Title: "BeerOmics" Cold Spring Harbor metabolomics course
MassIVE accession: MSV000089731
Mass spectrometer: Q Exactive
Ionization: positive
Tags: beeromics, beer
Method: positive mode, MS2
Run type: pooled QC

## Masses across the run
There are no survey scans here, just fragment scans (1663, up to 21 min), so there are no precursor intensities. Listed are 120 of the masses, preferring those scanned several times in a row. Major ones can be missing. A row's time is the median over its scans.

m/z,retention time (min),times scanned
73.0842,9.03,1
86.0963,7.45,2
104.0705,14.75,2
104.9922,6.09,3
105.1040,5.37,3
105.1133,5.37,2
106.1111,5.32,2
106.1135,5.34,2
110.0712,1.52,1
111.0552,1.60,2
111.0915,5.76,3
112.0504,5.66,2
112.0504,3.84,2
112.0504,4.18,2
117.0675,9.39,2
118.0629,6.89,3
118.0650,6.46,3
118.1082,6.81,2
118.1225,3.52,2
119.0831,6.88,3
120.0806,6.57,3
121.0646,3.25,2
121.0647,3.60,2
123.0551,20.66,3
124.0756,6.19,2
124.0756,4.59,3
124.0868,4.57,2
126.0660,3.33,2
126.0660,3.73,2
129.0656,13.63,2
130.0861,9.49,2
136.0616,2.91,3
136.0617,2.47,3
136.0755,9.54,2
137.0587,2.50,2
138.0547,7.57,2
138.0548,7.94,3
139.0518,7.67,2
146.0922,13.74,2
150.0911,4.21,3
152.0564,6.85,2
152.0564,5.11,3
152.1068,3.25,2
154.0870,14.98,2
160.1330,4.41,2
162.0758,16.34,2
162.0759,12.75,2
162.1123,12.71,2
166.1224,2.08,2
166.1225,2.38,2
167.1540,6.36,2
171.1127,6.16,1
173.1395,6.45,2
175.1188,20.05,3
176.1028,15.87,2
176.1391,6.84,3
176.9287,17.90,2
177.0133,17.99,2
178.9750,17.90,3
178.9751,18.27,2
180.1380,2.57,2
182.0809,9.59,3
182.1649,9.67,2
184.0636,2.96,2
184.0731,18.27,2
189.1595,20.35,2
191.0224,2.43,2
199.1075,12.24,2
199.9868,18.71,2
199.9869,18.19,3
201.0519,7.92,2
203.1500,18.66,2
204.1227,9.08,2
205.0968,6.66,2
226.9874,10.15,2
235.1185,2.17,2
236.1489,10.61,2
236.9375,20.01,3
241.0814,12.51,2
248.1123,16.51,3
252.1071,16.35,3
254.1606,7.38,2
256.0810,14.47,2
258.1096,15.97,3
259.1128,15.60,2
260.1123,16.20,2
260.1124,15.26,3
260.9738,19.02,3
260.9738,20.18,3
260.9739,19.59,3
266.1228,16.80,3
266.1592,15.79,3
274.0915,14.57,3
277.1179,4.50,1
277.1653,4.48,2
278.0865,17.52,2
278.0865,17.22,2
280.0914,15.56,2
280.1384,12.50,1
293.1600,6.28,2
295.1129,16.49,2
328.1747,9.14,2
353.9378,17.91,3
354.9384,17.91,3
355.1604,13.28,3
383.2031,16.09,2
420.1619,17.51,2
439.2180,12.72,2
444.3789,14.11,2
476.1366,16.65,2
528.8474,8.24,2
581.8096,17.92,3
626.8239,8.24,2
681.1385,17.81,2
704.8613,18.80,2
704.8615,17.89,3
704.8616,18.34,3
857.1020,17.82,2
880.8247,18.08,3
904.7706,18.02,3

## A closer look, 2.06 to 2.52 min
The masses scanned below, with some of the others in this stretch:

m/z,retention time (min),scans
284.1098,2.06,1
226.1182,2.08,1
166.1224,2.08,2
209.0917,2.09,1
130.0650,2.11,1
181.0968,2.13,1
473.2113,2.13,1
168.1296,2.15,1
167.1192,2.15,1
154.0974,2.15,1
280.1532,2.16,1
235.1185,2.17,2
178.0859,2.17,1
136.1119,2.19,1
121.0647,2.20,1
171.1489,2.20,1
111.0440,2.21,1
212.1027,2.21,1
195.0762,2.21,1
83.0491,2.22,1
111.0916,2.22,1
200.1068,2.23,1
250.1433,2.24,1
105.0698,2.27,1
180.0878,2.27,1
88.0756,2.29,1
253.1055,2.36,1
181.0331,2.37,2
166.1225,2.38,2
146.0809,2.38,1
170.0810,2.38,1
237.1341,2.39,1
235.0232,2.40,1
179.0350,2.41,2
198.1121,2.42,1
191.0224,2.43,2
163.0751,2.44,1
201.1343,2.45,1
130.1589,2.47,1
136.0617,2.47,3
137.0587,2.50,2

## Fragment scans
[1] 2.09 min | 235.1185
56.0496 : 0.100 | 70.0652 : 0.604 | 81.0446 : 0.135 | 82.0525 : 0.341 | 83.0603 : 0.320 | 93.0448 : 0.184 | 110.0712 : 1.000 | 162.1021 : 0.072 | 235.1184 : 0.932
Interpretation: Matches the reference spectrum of Cyclo(his-pro). Formula C11H14N4O2, ion [M+H]+, structure O=C1NC(Cc2cnc[nH]2)C(=O)N2CCCC12. (Organic acids and derivatives / Carboxylic acids and derivatives).
Assigned peaks:
  m/z 56.0496 C3H6N+
  m/z 70.0652 C4H8N+ pyrrolinium (proline/pyrrolidine immonium)
  m/z 81.0446 C4H5N2+ (piece *Cc1cnc[nH]1)
  m/z 83.0603 C4H7N2+ (piece *Cc1cnc[nH]1)
  m/z 93.0448 C5H5N2+
  m/z 110.0712 C5H8N3+ histidine immonium
  m/z 162.1021 C9H12N3+ (loss of C2H3NO2)
  m/z 235.1184 C11H15N4O2+ precursor

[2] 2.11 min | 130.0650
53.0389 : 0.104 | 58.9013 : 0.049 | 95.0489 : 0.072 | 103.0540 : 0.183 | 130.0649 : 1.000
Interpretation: Ion formula C9H8N+; adduct and structure open. (p = 1.00).
Assigned peaks:
  m/z 53.0389 C4H5+ (loss of C5H3N)
  m/z 103.0540 C8H7+ (loss of HCN)
  m/z 130.0649 C9H8N+ precursor

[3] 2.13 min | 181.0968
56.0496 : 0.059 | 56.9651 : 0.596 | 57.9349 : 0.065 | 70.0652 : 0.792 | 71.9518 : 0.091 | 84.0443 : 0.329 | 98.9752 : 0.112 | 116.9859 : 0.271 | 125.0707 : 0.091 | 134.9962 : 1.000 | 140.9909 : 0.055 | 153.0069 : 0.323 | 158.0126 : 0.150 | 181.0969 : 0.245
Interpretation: Ion formula probably C9H13N2O2+. Possibly formed in the source. Some main peaks are unassigned, so the spectrum may be mixed.

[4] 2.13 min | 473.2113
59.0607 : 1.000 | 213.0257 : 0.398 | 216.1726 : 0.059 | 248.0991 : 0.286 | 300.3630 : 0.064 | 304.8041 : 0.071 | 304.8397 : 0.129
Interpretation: C20H30N6NaO6+; most likely C10H15N3O3 as [2M+Na]+. No structure assigned. (p = 0.81). Likely class: Carboxylic acids and derivatives. Another ion of the same compound would help confirm this.
Assigned peaks:
  m/z 59.0607 C2H7N2+
  m/z 213.0257 C6H5N4O5+
  m/z 216.1726 C13H23NNa+
  m/z 248.0991 C7H14N5O5+

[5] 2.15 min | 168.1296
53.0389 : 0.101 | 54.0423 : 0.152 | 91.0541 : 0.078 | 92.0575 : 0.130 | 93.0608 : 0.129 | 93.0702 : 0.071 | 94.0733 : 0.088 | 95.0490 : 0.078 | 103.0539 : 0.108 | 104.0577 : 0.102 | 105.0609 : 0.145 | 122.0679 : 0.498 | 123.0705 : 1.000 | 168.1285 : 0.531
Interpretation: Unassigned.

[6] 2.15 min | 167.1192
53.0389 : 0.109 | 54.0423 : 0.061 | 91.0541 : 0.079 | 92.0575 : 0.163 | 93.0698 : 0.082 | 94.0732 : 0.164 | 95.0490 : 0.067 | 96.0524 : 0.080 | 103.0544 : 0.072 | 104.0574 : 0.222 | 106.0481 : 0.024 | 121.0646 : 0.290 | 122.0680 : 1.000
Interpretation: Small ions: 121.0646 C8H9O+, 95.0490 C6H7O+, 93.0698 C7H9+, 91.0541 C7H7+, 53.0389 C4H5+.

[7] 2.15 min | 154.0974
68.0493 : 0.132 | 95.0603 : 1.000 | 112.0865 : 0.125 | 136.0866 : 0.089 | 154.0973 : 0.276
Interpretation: [M+H]+ of C7H11N3O, probably N-Acetylhistamine, CC(=O)NCCc1c[nH]cn1. (p = 0.87).
Structure candidates for C7H11N3O [M+H]+, most likely first:
  N-Acetylhistamine, CC(=O)NCCc1c[nH]cn1 (0.87)
  none of these (0.13)
Assigned peaks:
  m/z 68.0493 C4H6N+ (loss of C3H6N2O)
  m/z 95.0603 C5H7N2+ (piece *CCc1c[nH]cn1)
  m/z 112.0865 C5H10N3+ (loss of C2H2O)
  m/z 136.0866 C7H10N3+ (loss of H2O)
  m/z 154.0973 C7H12N3O+ precursor

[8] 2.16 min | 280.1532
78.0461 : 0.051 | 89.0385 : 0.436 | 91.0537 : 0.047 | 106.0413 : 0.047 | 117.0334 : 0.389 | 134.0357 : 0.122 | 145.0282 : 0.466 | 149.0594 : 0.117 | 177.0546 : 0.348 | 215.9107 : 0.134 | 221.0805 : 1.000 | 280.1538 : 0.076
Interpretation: [M]+ of C15H22NO4; best candidate, uncertain: Feruloylcholine, COc1cc(C=CC(=O)OCC[N+](C)(C)C)ccc1O. (p = 0.56). Likely class: Cinnamic acids and derivatives.
Structure candidates for C15H22NO4 [M]+, most likely first:
  Feruloylcholine, COc1cc(C=CC(=O)OCC[N+](C)(C)C)ccc1O (0.56)
  COc1ccc(C=CC(=O)OCC[N+](C)(C)C)cc1O (0.04)
  none of these (0.40)
Assigned peaks:
  m/z 89.0385 C7H5+
  m/z 91.0537 C7H7+
  m/z 117.0334 C8H5O+
  m/z 134.0357 C8H6O2+•
  m/z 145.0282 C9H5O2+
  m/z 149.0594 C9H9O2+
  m/z 177.0546 C10H9O3+
  m/z 221.0805 C12H13O4+ (loss of C3H9N)
  m/z 280.1538 C15H22NO4+ precursor

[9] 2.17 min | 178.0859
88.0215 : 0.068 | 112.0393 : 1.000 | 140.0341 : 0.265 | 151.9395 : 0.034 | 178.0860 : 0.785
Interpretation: C10H12NO2+; most likely C10H11NO2 as [M+H]+. No structure assigned. (p = 0.90).
Structure candidates for C10H11NO2 [M+H]+, most likely first:
  4-methyl-4-azatricyclo[5.2.1.02,6]dec-8-ene-3,5-dione, CN1C(=O)C2C3C=CC(C3)C2C1=O (0.11)
  none of these (0.89)
Assigned peaks:
  m/z 112.0393 C5H6NO2+ (loss of C5H6)
  m/z 178.0860 C10H12NO2+ precursor

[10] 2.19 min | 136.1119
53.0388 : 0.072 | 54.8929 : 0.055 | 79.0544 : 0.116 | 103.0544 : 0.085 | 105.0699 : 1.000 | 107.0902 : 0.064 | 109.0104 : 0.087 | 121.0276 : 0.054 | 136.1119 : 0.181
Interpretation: Ion formula C9H14N+; adduct and structure open. (p = 1.00).
Assigned peaks:
  m/z 53.0388 C4H5+ (loss of C5H9N)
  m/z 79.0544 C6H7+ (loss of C3H7N)
  m/z 105.0699 C8H9+ (loss of CH5N)
  m/z 136.1119 C9H14N+ precursor

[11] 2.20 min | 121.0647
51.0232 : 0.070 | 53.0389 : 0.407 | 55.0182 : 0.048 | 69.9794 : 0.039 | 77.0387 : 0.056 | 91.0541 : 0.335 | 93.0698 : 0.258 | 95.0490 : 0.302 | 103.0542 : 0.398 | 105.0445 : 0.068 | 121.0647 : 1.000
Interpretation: Ion formula C8H9O+; adduct and structure open. (p = 1.00).
Assigned peaks:
  m/z 51.0232 C4H3+ (loss of C4H6O)
  m/z 53.0389 C4H5+ (loss of C4H4O)
  m/z 55.0182 C3H3O+ (loss of C5H6)
  m/z 77.0387 C6H5+ (loss of C2H4O)
  m/z 91.0541 C7H7+ (loss of CH2O)
  m/z 93.0698 C7H9+ (loss of CO)
  m/z 95.0490 C6H7O+ (loss of C2H2)
  m/z 103.0542 C8H7+ (loss of H2O)
  m/z 121.0647 C8H9O+ precursor

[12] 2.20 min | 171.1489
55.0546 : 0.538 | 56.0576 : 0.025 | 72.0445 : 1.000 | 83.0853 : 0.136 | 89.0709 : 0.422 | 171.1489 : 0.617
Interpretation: C9H19N2O+; most likely C9H18N2O as [M+H]+. No structure assigned. (p = 0.98).
Structure candidates for C9H18N2O [M+H]+, most likely first:
  3-Cyclohexyl-1,1-dimethylurea, CN(C)C(=O)NC1CCCCC1 (0.26)
  none of these (0.74)
Assigned peaks:
  m/z 55.0546 C4H7+
  m/z 72.0445 C3H6NO+ (loss of C6H13N)
  m/z 83.0853 C6H11+ (loss of C3H8N2O)
  m/z 89.0709 C3H9N2O+ (loss of C6H10)
  m/z 171.1489 C9H19N2O+ precursor

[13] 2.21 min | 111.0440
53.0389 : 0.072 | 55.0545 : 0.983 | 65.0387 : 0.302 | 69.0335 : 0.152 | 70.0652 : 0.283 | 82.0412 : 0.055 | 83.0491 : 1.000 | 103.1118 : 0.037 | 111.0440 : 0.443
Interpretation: C6H6O2, seen as [M+H]+. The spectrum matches Hydroquinone, Oc1ccc(O)cc1 (MSI level 2). Compound class: Benzenoids > Phenols.
Assigned peaks:
  m/z 53.0389 C4H5+ (loss of C2H2O2)
  m/z 55.0545 C4H7+ (loss of C2O2)
  m/z 65.0387 C5H5+ (loss of CH2O2)
  m/z 69.0335 C4H5O+ (loss of C2H2O)
  m/z 83.0491 C5H7O+ (loss of CO)
  m/z 111.0440 C6H7O2+ precursor

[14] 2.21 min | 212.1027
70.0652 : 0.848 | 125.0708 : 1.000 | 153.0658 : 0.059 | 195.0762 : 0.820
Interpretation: C9H14N3O3+; most likely C9H13N3O3 as [M+H]+. No structure assigned. (p = 0.98). Likely class: Carboxylic acids and derivatives.
Structure candidates for C9H13N3O3 [M+H]+, most likely first:
  NC(=O)CC1NC(=O)C2CCCN2C1=O (in silico) (0.12)
  none of these (0.88)
Assigned peaks:
  m/z 70.0652 C4H8N+
  m/z 125.0708 C6H9N2O+ (loss of C3H5NO2)
  m/z 153.0658 C7H9N2O2+ (loss of C2H5NO)
  m/z 195.0762 C9H11N2O3+ (loss of NH3)

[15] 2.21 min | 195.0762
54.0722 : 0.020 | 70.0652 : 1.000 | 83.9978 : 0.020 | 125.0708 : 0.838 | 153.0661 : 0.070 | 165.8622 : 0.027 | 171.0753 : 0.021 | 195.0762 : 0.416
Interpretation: Appears at about the same time as scan 14, and the two masses fit one molecule, C9H13N3O3, as [M+H]+ there and [M+H-NH3]+ here. That would make the ion C9H11N2O3+.
Assigned peaks:
  m/z 70.0652 C4H8N+
  m/z 125.0708 C6H9N2O+ (loss of C3H2O2)
  m/z 153.0661 C7H9N2O2+ (loss of C2H2O)
  m/z 195.0762 C9H11N2O3+ precursor

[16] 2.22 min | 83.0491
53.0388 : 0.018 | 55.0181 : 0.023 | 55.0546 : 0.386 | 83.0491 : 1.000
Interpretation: Ion formula C5H7O+; adduct and structure open. (p = 1.00).
Assigned peaks:
  m/z 53.0388 C4H5+ (loss of CH2O)
  m/z 55.0181 C3H3O+ (loss of C2H4)
  m/z 55.0546 C4H7+ (loss of CO)
  m/z 83.0491 C5H7O+ precursor

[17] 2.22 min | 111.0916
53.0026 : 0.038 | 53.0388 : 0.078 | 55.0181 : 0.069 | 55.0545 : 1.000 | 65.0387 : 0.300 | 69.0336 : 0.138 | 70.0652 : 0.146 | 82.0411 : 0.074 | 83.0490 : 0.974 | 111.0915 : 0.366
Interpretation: Ion formula C6H11N2+; adduct and structure open. (p = 0.97).
Assigned peaks:
  m/z 53.0388 C4H5+ (loss of C2H6N2)
  m/z 55.0545 C4H7+ (loss of C2H4N2)
  m/z 65.0387 C5H5+ (loss of CH6N2)
  m/z 70.0652 C4H8N+ (loss of C2H3N)
  m/z 111.0915 C6H11N2+ precursor

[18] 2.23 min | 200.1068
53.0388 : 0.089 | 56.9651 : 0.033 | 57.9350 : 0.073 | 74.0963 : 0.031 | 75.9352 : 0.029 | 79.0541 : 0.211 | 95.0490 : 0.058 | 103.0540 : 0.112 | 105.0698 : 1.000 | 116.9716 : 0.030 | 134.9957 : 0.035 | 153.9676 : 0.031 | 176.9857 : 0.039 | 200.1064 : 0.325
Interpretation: Ion formula C13H14NO+; adduct and structure open. (p = 0.99).
Assigned peaks:
  m/z 53.0388 C4H5+
  m/z 79.0541 C6H7+
  m/z 95.0490 C6H7O+
  m/z 103.0540 C8H7+ (loss of C5H7NO)
  m/z 105.0698 C8H9+ (loss of C5H5NO)
  m/z 200.1064 C13H14NO+ precursor

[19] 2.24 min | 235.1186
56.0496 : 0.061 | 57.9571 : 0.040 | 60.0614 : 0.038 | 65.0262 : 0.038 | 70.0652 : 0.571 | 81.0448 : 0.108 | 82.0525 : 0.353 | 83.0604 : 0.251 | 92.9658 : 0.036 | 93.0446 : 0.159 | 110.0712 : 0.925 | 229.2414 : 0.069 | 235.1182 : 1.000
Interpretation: Cyclo(his-pro), C11H14N4O2, [M+H]+, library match (level 2). SMILES O=C1NC(Cc2cnc[nH]2)C(=O)N2CCCC12. (Carboxylic acids and derivatives).
Assigned peaks:
  m/z 56.0496 C3H6N+
  m/z 70.0652 C4H8N+ pyrrolinium (proline/pyrrolidine immonium)
  m/z 81.0448 C4H5N2+ (piece *Cc1cnc[nH]1)
  m/z 83.0604 C4H7N2+ (piece *Cc1cnc[nH]1)
  m/z 93.0446 C5H5N2+
  m/z 110.0712 C5H8N3+ histidine immonium
  m/z 235.1182 C11H15N4O2+ precursor

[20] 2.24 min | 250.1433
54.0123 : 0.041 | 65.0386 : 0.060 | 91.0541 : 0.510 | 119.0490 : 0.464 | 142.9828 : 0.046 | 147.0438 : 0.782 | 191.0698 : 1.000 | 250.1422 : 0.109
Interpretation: Ion formula C14H20NO3+; adduct and structure open. (p = 1.00). Likely class: Cinnamic acids and derivatives.
Assigned peaks:
  m/z 65.0386 C5H5+
  m/z 91.0541 C7H7+
  m/z 119.0490 C8H7O+
  m/z 147.0438 C9H7O2+
  m/z 191.0698 C11H11O3+ (loss of C3H9N)
  m/z 250.1422 C14H20NO3+ precursor

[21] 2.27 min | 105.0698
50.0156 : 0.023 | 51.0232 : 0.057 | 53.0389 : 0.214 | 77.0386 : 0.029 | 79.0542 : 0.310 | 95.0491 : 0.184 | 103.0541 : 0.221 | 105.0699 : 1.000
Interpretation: Ion formula C8H9+; adduct and structure open. (p = 1.00).
Assigned peaks:
  m/z 51.0232 C4H3+ (loss of C4H6)
  m/z 53.0389 C4H5+ (loss of C4H4)
  m/z 77.0386 C6H5+ (loss of C2H4)
  m/z 79.0542 C6H7+ (loss of C2H2)
  m/z 105.0699 C8H9+ precursor

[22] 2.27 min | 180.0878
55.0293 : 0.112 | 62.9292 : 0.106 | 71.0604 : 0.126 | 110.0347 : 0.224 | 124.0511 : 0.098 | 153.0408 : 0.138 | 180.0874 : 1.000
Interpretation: C7H10N5O+; most likely C7H9N5O as [M+H]+. No structure assigned. (p = 0.91). Likely class: Imidazopyrimidines.
Structure candidates for C7H9N5O [M+H]+, most likely first:
  CN(C)c1nc2nc[nH]c2c(=O)[nH]1 (0.26)
  none of these (0.74)
Assigned peaks:
  m/z 55.0293 C2H3N2+
  m/z 71.0604 C3H7N2+
  m/z 110.0347 C4H4N3O+ (loss of C3H6N2)
  m/z 124.0511 C5H6N3O+ (loss of C2H4N2)
  m/z 180.0874 C7H10N5O+ precursor

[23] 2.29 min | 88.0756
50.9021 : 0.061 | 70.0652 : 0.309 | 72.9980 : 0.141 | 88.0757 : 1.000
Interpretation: C4H10NO+; most likely C4H9NO as [M+H]+. No structure assigned. (p = 0.97).
Structure candidates for C4H9NO [M+H]+, most likely first:
  2-(1-Aziridinyl)ethanol, OCCN1CC1 (0.26)
  3-aminobut-3-en-2-ol, C=C(N)C(C)O (0.09)
  (1-methylaziridin-2-yl)methanol, CN1CC1CO (0.06)
  none of these (0.59)
Assigned peaks:
  m/z 70.0652 C4H8N+ (loss of H2O)
  m/z 88.0757 C4H10NO+ precursor

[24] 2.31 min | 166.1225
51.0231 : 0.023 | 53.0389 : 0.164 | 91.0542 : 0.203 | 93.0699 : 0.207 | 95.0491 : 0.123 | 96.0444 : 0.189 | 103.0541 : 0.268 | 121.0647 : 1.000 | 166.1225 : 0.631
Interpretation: Ion formula C10H16NO+; adduct and structure open. (p = 1.00).
Assigned peaks:
  m/z 53.0389 C4H5+
  m/z 91.0542 C7H7+ (loss of C3H9NO)
  m/z 93.0699 C7H9+ (loss of C3H7NO)
  m/z 95.0491 C6H7O+ (loss of C4H9N)
  m/z 96.0444 C5H6NO+ (loss of C5H10)
  m/z 103.0541 C8H7+
  m/z 121.0647 C8H9O+ (loss of C2H7N)
  m/z 166.1225 C10H16NO+ precursor

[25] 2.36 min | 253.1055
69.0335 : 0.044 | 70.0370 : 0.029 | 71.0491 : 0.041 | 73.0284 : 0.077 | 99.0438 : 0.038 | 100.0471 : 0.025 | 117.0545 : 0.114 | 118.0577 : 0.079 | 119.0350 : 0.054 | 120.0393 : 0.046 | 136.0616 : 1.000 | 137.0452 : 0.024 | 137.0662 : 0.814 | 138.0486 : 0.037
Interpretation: Small ions: 136.0616 C5H6N5+, 119.0350 C5H3N4+, 117.0545 C5H9O3+, 73.0284 C3H5O2+. Often a marker: 136.0616 (protonated adenine); isomers are possible.

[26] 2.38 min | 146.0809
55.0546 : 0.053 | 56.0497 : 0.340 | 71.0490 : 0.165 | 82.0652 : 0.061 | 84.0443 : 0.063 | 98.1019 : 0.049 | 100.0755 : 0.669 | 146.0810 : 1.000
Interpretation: C6H12NO3+; most likely C6H11NO3 as [M+H]+. No structure assigned. (p = 0.95). Likely class: Carboxylic acids and derivatives.
Structure candidates for C6H11NO3 [M+H]+, most likely first:
  O=C(O)C1CCC(O)CN1 (0.22)
  O=C(O)C1CC(O)CCN1 (0.09)
  N-(2-Carboxymethyl)-morpholine, O=C(O)CN1CCOCC1 (0.03)
  none of these (0.66)
Assigned peaks:
  m/z 55.0546 C4H7+ (loss of C2H5NO3)
  m/z 56.0497 C3H6N+ (loss of C3H6O3)
  m/z 71.0490 C4H7O+ (loss of C2H5NO2)
  m/z 82.0652 C5H8N+ (loss of CH2O2 + H2O)
  m/z 84.0443 C4H6NO+ (loss of C2H6O2)
  m/z 100.0755 C5H10NO+ (loss of CH2O2)
  m/z 146.0810 C6H12NO3+ precursor

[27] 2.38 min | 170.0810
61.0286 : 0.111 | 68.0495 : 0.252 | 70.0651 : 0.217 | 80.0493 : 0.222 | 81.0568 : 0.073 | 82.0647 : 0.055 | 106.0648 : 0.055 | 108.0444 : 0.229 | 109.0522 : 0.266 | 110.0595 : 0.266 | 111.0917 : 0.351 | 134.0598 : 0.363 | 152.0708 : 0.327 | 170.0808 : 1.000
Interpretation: C8H12NO3+; most likely C8H11NO3 as [M+H]+. No structure assigned. (p = 0.91). Likely class: Pyridines and derivatives.
Structure candidates for C8H11NO3 [M+H]+, most likely first:
  pyridoxine, Cc1ncc(CO)c(CO)c1O (0.35)
  none of these (0.65)
Assigned peaks:
  m/z 61.0286 C2H5O2+
  m/z 68.0495 C4H6N+
  m/z 70.0651 C4H8N+
  m/z 80.0493 C5H6N+ (loss of C3H6O3)
  m/z 82.0647 C5H8N+ (loss of C3H4O3)
  m/z 106.0648 C7H8N+ (loss of CH2O2 + H2O)
  m/z 108.0444 C6H6NO+ (loss of C2H6O2)
  m/z 109.0522 C6H7NO+•
  m/z 110.0595 C6H8NO+ (loss of C2H4O2)
  m/z 134.0598 C8H8NO+ (loss of 2 H2O)
  m/z 152.0708 C8H10NO2+ (loss of H2O)
  m/z 170.0808 C8H12NO3+ precursor

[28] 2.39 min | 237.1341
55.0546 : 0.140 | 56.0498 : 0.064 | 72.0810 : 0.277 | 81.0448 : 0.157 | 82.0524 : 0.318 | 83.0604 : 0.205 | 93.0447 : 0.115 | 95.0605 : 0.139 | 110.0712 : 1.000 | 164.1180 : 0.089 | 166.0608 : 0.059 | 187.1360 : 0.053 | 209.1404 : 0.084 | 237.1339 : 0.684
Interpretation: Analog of Cyclo(his-pro) (O=C1NC(Cc2cnc[nH]2)C(=O)N2CCCC12); mass difference +2.0157, +H2. That gives C11H16N4O2 ([M+H]+). Likely change: two more hydrogens (a reduced form). Treat the relationship as a lead only.
Assigned peaks:
  m/z 56.0498 C3H6N+
  m/z 72.0810 C4H10N+
  m/z 81.0448 C4H5N2+
  m/z 83.0604 C4H7N2+
  m/z 93.0447 C5H5N2+
  m/z 95.0605 C5H7N2+
  m/z 110.0712 C5H8N3+
  m/z 164.1180 C9H14N3+ (loss of C2H3NO2)
  m/z 166.0608 C7H8N3O2+ (loss of C4H9N)
  m/z 209.1404 C10H17N4O+ (loss of CO)
  m/z 237.1339 C11H17N4O2+ precursor

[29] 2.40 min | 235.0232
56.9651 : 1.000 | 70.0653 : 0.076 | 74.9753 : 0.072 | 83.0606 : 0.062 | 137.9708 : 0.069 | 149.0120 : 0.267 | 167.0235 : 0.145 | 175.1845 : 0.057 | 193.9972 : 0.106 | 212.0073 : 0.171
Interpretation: Small ions: 83.0606 C4H7N2+.

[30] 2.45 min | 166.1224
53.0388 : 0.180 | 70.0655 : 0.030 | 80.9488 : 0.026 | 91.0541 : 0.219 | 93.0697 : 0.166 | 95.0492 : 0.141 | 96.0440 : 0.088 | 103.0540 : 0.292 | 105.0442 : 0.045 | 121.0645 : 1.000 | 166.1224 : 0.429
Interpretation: Ion formula C10H16NO+; adduct and structure open. (p = 1.00).
Assigned peaks:
  m/z 53.0388 C4H5+
  m/z 91.0541 C7H7+ (loss of C3H9NO)
  m/z 93.0697 C7H9+ (loss of C3H7NO)
  m/z 95.0492 C6H7O+ (loss of C4H9N)
  m/z 96.0440 C5H6NO+ (loss of C5H10)
  m/z 103.0540 C8H7+
  m/z 121.0645 C8H9O+ (loss of C2H7N)
  m/z 166.1224 C10H16NO+ precursor

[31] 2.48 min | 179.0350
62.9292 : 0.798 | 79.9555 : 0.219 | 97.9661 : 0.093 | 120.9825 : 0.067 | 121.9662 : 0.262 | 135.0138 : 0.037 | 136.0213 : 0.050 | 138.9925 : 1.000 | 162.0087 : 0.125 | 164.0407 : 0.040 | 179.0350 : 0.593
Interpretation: Reads as inorganic or metal-containing ion. (p = 0.80)

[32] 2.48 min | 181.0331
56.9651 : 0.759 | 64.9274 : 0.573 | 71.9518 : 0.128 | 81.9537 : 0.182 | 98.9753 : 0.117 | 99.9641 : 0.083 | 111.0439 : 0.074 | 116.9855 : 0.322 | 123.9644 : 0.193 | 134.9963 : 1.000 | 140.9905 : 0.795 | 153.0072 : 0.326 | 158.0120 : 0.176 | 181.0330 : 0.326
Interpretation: Small ions: 111.0439 C6H7O2+.

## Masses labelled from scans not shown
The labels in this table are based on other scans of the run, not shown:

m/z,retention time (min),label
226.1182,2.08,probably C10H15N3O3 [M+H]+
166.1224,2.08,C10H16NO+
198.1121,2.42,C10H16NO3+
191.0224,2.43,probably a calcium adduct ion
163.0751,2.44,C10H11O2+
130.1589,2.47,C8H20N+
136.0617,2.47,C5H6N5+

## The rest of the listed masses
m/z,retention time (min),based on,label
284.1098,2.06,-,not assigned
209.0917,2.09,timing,probably [M+H-NH3]+ of the molecule that gives 226.1182 (C10H15N3O3)
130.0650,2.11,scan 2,C9H8N+
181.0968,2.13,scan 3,tentatively C9H13N2O2+ (the spectrum may be mixed)
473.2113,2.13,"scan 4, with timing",probably [2M+Na]+ of the molecule that gives 226.1182 (C10H15N3O3)
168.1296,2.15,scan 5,not assigned
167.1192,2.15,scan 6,not assigned
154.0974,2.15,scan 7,"likely N-Acetylhistamine, C7H11N3O [M+H]+"
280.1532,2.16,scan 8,"tentatively Feruloylcholine, C15H22NO4 [M]+"
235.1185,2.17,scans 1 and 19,"putatively Cyclo(his-pro), C11H14N4O2 [M+H]+"
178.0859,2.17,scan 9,probably C10H11NO2 [M+H]+
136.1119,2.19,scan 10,C9H14N+
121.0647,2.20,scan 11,C8H9O+
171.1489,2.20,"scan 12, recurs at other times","probably C9H18N2O [M+H]+ (perhaps background, or a peak's tail)"
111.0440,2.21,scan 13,"putatively Hydroquinone, C6H6O2 [M+H]+"
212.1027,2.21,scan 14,probably C9H13N3O3 [M+H]+
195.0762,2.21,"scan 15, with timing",probably [M+H-NH3]+ of the molecule that gives 212.1027 (C9H13N3O3)
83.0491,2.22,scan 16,C5H7O+
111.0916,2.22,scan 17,C6H11N2+
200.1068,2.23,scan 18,C13H14NO+
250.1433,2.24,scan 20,C14H20NO3+
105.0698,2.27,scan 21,C8H9+
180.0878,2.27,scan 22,probably C7H9N5O [M+H]+
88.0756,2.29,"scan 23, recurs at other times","probably C4H9NO [M+H]+ (perhaps background, or a peak's tail)"
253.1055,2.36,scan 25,not assigned
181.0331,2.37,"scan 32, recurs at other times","not assigned (perhaps background, or a peak's tail)"
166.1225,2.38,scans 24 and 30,C10H16NO+
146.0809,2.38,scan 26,probably C6H11NO3 [M+H]+
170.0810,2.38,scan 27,probably C8H11NO3 [M+H]+
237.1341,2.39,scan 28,probably C11H16N4O2 [M+H]+
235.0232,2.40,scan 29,not assigned
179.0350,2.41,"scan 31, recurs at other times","probably an inorganic or metal-containing ion (perhaps background, or a peak's tail)"
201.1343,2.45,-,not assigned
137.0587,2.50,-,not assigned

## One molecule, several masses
- At 2.08 min, 3 masses probably come from one molecule, C10H15N3O3: 226.1182 [M+H]+, 473.2113 [2M+Na]+ and 209.0917 [M+H-NH3]+.
- At 2.21 min, 2 masses probably come from one molecule, C9H13N3O3: 212.1027 [M+H]+ and 195.0762 [M+H-NH3]+.